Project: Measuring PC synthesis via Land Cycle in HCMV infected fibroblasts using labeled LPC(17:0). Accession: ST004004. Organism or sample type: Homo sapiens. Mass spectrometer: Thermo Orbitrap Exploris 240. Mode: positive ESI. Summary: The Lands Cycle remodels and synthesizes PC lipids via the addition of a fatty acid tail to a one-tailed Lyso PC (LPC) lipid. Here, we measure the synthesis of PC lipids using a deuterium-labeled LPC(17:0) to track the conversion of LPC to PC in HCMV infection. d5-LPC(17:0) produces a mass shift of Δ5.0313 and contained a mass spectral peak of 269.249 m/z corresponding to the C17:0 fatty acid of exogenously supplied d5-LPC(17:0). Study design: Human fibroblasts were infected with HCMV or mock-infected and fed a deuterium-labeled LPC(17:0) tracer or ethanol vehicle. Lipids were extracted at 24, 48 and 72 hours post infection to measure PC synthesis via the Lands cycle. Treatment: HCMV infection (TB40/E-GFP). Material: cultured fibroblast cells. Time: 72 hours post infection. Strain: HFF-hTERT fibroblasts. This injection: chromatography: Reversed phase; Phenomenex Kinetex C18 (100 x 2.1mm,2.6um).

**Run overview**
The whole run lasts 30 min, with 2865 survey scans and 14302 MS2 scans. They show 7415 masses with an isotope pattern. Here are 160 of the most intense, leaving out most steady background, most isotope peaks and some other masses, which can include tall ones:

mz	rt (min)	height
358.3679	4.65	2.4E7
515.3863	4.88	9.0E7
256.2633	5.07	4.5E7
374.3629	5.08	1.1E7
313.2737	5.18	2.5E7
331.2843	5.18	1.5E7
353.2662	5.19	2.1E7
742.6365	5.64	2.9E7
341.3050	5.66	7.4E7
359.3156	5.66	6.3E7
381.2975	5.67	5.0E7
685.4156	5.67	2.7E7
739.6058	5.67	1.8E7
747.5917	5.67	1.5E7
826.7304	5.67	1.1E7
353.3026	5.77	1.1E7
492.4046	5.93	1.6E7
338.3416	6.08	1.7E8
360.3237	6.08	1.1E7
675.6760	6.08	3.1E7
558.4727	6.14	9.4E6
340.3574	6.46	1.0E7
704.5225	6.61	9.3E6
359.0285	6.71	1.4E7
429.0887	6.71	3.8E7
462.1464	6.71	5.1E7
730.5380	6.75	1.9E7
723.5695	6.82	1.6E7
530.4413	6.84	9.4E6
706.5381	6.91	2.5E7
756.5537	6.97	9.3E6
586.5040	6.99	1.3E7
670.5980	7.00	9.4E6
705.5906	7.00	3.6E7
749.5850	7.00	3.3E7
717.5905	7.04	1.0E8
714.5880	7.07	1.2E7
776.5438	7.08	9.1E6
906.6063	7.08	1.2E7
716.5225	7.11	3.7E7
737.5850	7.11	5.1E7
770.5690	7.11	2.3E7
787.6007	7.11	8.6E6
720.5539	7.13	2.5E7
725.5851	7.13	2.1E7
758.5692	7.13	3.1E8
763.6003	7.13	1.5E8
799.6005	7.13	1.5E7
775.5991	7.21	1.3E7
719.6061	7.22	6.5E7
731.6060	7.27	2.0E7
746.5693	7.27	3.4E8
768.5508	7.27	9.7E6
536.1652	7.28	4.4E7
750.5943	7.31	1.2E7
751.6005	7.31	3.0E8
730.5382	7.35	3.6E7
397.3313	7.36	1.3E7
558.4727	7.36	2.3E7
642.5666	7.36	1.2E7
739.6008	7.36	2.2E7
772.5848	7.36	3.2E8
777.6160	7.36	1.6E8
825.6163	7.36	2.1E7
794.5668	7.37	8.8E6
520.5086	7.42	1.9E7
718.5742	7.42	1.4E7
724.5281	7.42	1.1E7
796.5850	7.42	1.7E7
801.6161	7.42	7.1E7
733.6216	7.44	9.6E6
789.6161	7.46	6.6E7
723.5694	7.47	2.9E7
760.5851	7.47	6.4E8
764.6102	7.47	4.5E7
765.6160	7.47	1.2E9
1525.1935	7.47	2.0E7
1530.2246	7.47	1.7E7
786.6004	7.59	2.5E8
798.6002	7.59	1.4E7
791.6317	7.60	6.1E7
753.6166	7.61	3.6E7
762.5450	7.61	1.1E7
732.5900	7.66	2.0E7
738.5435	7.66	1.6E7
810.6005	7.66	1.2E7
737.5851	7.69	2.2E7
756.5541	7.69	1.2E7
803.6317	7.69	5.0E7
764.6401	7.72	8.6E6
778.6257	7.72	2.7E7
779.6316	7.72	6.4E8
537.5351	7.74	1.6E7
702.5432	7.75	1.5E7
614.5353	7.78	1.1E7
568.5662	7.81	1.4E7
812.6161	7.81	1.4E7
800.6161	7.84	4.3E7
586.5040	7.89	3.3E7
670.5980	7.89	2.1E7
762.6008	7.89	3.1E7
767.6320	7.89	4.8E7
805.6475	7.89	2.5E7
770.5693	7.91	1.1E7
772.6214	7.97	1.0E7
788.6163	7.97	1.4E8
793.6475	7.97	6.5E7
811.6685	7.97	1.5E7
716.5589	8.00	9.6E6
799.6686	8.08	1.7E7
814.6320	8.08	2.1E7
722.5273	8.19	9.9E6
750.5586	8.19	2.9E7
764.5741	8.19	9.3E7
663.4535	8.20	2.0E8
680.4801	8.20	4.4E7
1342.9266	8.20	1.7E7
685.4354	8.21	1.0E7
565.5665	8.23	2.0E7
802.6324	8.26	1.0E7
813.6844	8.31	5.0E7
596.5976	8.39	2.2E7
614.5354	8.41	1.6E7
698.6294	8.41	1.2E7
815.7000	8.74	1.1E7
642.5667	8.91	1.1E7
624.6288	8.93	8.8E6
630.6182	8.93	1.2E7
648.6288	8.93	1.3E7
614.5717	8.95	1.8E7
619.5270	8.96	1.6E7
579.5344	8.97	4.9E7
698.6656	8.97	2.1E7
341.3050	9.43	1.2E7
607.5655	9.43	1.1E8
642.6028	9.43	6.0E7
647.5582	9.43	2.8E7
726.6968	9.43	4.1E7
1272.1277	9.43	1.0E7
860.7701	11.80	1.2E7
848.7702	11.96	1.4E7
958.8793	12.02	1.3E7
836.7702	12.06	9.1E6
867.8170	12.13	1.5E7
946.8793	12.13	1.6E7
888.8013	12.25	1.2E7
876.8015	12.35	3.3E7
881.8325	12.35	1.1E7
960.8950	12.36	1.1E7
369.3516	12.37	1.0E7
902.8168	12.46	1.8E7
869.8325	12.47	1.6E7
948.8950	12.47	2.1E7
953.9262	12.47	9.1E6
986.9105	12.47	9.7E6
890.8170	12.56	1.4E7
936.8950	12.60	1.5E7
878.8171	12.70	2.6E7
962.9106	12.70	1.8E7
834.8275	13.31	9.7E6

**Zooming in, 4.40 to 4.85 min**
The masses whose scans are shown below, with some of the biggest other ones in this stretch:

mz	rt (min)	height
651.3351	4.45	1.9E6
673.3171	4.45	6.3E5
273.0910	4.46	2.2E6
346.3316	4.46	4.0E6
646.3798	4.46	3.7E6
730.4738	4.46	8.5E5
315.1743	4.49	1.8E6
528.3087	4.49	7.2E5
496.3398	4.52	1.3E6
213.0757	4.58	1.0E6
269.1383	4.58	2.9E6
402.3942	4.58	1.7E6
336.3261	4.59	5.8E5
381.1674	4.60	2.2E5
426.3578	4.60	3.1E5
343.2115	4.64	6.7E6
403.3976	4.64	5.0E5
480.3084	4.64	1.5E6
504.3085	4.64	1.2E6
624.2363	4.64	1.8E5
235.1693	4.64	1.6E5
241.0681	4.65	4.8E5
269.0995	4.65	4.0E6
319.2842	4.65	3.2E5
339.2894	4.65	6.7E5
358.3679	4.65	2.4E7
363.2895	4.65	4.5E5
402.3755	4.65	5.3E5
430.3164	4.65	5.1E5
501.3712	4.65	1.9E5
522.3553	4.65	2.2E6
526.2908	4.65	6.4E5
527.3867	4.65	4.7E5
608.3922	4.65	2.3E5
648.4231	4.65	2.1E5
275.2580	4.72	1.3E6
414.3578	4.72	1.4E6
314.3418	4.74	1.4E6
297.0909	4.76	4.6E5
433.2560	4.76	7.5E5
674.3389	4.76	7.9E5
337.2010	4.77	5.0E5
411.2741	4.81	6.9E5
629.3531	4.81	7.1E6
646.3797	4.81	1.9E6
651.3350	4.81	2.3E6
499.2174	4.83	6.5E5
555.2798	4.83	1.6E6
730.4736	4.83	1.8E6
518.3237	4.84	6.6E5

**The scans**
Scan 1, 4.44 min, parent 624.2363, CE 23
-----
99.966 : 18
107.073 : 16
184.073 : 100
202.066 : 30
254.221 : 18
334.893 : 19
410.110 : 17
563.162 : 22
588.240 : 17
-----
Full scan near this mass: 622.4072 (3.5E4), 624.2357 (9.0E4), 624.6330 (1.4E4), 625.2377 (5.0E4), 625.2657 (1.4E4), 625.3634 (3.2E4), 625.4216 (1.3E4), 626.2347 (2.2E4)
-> Unassigned.

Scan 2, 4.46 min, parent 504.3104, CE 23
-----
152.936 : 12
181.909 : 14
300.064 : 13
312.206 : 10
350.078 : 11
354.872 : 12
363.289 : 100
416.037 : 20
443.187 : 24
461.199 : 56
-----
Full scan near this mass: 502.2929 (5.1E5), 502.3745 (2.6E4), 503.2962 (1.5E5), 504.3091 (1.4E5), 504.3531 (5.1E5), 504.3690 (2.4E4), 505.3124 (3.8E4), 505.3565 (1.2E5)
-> Tentative composition C25H47NO7P+. A better scan would help confirm this. Much of the strong signal is not assigned to this ion. The spectrum may be mixed.

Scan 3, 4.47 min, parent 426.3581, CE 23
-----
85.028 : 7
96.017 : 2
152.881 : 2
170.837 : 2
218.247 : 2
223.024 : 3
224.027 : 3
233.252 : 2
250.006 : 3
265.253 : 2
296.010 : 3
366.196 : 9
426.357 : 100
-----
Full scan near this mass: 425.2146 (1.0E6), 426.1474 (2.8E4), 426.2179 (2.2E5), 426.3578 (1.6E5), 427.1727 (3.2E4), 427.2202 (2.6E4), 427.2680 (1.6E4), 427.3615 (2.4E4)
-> Tentative composition C25H48NO4+. A better scan would help confirm this. The spectrum may be mixed.

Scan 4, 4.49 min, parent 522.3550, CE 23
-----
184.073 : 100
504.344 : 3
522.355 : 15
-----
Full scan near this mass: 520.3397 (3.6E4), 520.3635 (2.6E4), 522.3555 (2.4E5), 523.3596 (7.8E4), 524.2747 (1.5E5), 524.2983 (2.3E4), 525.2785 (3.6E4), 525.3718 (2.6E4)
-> Ion formula C26H53NO7P+; adduct and structure open. (p = 1.00). Likely class: Glycerophospholipids.
Annotated peaks:
522.355 = C26H53NO7P+ (precursor)
184.073 = C5H15NO4P+

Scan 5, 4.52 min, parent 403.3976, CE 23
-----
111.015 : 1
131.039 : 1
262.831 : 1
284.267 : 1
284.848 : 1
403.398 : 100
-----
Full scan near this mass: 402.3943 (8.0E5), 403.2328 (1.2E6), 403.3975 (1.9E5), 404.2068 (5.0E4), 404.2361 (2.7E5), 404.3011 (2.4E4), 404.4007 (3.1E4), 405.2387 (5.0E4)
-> Tentative composition C24H52NO3+. What was isolated is the M+1 isotope of that ion. The spectrum may be mixed.

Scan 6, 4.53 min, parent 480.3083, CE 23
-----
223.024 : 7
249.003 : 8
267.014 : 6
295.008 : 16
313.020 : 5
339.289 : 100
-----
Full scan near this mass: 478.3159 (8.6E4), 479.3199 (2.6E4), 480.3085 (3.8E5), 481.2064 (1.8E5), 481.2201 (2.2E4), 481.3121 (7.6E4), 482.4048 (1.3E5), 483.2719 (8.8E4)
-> LPE 18:1, C23H46NO7P, [M+H]+; lysophosphatidylethanolamine by its class-specific fragments.
Annotated peaks:
339.289 = C21H39O3+

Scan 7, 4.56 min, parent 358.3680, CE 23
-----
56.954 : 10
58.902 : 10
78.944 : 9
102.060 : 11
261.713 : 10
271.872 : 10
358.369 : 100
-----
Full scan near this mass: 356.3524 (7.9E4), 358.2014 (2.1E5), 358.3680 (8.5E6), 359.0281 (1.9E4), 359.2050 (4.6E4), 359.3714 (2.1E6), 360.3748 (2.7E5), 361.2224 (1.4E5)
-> Tentative composition C22H48NO2+. A better scan would help confirm this.

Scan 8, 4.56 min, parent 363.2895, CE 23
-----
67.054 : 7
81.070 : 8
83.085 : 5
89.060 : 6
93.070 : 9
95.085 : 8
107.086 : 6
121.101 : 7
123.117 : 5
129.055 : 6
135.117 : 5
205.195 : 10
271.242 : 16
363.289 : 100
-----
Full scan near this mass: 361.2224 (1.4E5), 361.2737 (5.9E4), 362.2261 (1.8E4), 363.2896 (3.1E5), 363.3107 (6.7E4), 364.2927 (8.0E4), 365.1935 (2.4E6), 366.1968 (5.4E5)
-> Tentative composition C23H39O3+. Possibly formed in the source. (p = 0.83).
Annotated peaks:
363.289 = C23H39O3+ (precursor)
271.242 = C20H31+ (C3H8O3 lost)
205.195 = C15H25+
135.117 = C10H15+
129.055 = C6H9O3+
123.117 = C9H15+
121.101 = C9H13+
107.086 = C8H11+
95.085 = C7H11+
93.070 = C7H9+
83.085 = C6H11+
81.070 = C6H9+
67.054 = C5H7+

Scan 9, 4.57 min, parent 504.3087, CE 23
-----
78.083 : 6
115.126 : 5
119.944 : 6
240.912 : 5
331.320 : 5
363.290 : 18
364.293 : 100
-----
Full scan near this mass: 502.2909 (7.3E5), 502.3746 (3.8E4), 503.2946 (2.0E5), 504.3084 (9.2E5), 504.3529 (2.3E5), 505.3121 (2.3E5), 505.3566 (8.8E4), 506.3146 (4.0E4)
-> Tentative composition C25H47NO7P+.

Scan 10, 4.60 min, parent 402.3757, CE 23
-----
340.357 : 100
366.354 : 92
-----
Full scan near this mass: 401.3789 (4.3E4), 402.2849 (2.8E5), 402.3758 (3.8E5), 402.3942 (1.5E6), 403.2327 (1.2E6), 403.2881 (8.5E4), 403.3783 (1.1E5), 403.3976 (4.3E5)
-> Tentative composition C24H50NO3+. What was isolated is the M+2 isotope of that ion. (p = 0.73) The spectrum may be mixed.

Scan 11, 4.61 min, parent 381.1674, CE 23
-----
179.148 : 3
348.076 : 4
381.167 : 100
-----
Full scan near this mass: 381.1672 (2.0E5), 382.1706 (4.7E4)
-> Tentative composition C21H26NaO5+. This ion alone may not settle the call.

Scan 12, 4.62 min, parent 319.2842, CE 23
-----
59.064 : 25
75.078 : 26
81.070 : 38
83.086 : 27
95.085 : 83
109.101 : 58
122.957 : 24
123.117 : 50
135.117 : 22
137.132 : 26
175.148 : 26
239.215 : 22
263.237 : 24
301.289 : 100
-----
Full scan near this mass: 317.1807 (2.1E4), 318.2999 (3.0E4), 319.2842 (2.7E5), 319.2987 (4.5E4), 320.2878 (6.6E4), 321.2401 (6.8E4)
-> Tentative composition C18H39O4+. A better scan would help confirm this. (p = 0.78).
Annotated peaks:
175.148 = C13H19+
137.132 = C10H17+
135.117 = C10H15+
123.117 = C9H15+
109.101 = C8H13+
95.085 = C7H11+
83.086 = C6H11+
81.070 = C6H9+

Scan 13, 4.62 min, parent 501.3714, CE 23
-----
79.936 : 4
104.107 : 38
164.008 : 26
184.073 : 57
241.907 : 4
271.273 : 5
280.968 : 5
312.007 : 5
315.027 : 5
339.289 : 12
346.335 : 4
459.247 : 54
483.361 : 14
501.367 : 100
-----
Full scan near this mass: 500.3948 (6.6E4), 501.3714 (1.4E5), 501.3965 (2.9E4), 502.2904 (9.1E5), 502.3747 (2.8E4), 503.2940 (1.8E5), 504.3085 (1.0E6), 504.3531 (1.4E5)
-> Mass differences fit H2O to 483.361.

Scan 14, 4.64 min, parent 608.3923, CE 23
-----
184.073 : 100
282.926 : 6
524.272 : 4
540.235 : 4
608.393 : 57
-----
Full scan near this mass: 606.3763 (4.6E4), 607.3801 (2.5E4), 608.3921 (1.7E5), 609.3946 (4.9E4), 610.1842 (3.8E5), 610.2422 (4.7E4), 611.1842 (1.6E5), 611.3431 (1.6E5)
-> Tentative composition C30H59NO9P+. A better scan would help confirm this. (p = 0.80).
Annotated peaks:
608.393 = C30H59NO9P+ (precursor)
184.073 = C5H15NO4P+

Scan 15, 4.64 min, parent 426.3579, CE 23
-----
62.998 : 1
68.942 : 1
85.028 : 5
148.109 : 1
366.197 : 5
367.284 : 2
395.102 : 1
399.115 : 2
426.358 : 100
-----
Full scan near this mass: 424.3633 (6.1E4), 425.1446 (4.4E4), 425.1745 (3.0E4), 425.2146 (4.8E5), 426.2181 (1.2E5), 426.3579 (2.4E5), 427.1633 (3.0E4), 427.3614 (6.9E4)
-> Tentative composition C25H48NO4+.

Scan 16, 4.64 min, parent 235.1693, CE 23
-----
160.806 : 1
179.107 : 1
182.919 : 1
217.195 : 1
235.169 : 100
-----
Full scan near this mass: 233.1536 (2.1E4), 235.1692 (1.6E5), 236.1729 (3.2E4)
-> Tentative composition C15H23O2+.

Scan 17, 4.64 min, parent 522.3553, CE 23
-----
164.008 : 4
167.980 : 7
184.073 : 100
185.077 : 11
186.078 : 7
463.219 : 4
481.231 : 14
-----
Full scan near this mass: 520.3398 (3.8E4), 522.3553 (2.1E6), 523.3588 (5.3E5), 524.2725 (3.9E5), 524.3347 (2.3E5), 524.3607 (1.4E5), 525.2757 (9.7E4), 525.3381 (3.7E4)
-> Lipid: LPC 18:1 (C26H52NO7P, [M+H]+).
Annotated peaks:
184.073 = C5H15NO4P+

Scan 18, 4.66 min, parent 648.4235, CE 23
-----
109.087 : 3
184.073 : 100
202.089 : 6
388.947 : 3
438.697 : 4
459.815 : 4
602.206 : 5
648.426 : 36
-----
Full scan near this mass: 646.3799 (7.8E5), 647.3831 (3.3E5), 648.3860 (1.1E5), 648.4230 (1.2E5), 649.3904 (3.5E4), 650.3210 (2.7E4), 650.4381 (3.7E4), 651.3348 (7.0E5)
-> Tentative composition C33H63NO9P+. (p = 0.63).
Annotated peaks:
648.426 = C33H63NO9P+ (precursor)
184.073 = C5H15NO4P+

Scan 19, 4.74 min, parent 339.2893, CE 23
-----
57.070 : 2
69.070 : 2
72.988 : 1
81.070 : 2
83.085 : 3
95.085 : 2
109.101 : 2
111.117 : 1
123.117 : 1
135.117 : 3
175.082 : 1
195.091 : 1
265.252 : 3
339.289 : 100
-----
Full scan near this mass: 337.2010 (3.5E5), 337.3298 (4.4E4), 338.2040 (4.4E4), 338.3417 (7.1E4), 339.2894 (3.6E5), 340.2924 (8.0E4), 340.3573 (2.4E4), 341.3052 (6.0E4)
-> This mass peaks at the same time as that of scan 6, which has this ion among its fragments, so it may be a piece formed before the scan. Without that clue: Ion formula C21H39O3+; adduct and structure open. (p = 1.00). Likely class: Glycerolipids.
Annotated peaks:
339.289 = C21H39O3+ (precursor)
265.252 = C18H33O+ (C3H6O2 lost)
135.117 = C10H15+
123.117 = C9H15+
111.117 = C8H15+
109.101 = C8H13+
95.085 = C7H11+
83.085 = C6H11+
81.070 = C6H9+
69.070 = C5H9+
57.070 = C4H9+

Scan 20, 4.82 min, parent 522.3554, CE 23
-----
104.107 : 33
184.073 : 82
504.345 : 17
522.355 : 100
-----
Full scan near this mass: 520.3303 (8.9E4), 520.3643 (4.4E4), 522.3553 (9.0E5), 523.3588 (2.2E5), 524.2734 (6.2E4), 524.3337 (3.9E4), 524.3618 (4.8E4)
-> [M+H]+ of LPC 18:1, C26H52NO7P (rule-based lipid annotation).
Annotated peaks:
522.355 = C26H53NO7P+ (precursor)
504.345 = C26H51NO6P+ (H2O lost)
184.073 = C5H15NO4P+
104.107 = C5H14NO+

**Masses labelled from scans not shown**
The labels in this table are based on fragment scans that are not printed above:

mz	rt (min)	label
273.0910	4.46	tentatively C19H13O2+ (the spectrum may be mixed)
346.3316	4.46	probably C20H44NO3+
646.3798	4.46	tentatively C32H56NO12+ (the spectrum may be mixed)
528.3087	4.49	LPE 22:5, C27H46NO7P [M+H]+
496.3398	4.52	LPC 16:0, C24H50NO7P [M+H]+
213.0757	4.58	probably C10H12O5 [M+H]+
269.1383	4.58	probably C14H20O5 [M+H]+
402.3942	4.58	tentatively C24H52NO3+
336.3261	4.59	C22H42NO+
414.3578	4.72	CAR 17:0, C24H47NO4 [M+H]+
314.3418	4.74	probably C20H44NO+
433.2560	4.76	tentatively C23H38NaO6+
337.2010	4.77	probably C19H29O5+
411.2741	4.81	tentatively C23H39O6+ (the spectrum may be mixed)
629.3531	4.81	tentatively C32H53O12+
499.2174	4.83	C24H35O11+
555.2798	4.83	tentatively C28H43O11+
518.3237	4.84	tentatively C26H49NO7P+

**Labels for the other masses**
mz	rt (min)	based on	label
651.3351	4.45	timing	probably [M+Na]+ of the molecule that gives 646.3798 (tentatively C32H52O12)
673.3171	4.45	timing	probably [M+2Na-H]+ of the molecule that gives 646.3798 (tentatively C32H52O12)
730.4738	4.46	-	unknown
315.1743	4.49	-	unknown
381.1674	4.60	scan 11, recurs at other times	tentatively C21H26NaO5+ (perhaps background, or a peak's tail)
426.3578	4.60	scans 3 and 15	tentatively C25H48NO4+ (the spectrum may be mixed)
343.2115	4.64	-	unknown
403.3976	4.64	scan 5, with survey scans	probably an isotope peak of 402.3942
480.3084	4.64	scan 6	LPE 18:1, C23H46NO7P [M+H]+
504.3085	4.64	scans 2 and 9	tentatively C25H47NO7P+ (the spectrum may be mixed)
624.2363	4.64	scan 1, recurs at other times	unknown (perhaps background, or a peak's tail)
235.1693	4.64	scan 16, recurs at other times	tentatively C15H23O2+ (perhaps background, or a peak's tail)
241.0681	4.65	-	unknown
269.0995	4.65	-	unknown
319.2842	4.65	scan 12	tentatively C18H39O4+
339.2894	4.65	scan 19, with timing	C21H39O3+, probably an in-source fragment of the molecule that gives 480.3084 (LPE 18:1)
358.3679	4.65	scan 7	tentatively C22H48NO2+
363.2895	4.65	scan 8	tentatively C23H39O3+
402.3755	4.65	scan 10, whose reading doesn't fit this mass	unknown
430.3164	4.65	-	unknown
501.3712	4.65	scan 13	unknown
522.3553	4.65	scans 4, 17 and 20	LPC 18:1, C26H52NO7P [M+H]+
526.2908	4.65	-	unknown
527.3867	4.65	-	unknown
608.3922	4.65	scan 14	tentatively C30H59NO9P+
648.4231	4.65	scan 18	tentatively C33H63NO9P+
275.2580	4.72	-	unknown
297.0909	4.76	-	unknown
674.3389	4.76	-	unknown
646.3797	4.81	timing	probably [M+NH4]+ of the molecule that gives 629.3531 (tentatively C32H52O12)
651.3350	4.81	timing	probably [M+Na]+ of the molecule that gives 629.3531 (tentatively C32H52O12)
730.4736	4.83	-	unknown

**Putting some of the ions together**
- At 4.46 min, 3 masses probably come from one molecule, C32H52O12: 646.3798 [M+NH4]+, 651.3351 [M+Na]+ and 673.3171 [M+2Na-H]+.
- At 4.64 min, 2 masses probably come from one molecule, LPE 18:1 (C23H46NO7P): 480.3084 [M+H]+ and 339.2894 fragment.
- At 4.81 min, 3 masses probably come from one molecule, C32H52O12: 629.3531 [M+H]+, 651.3350 [M+Na]+ and 646.3797 [M+NH4]+.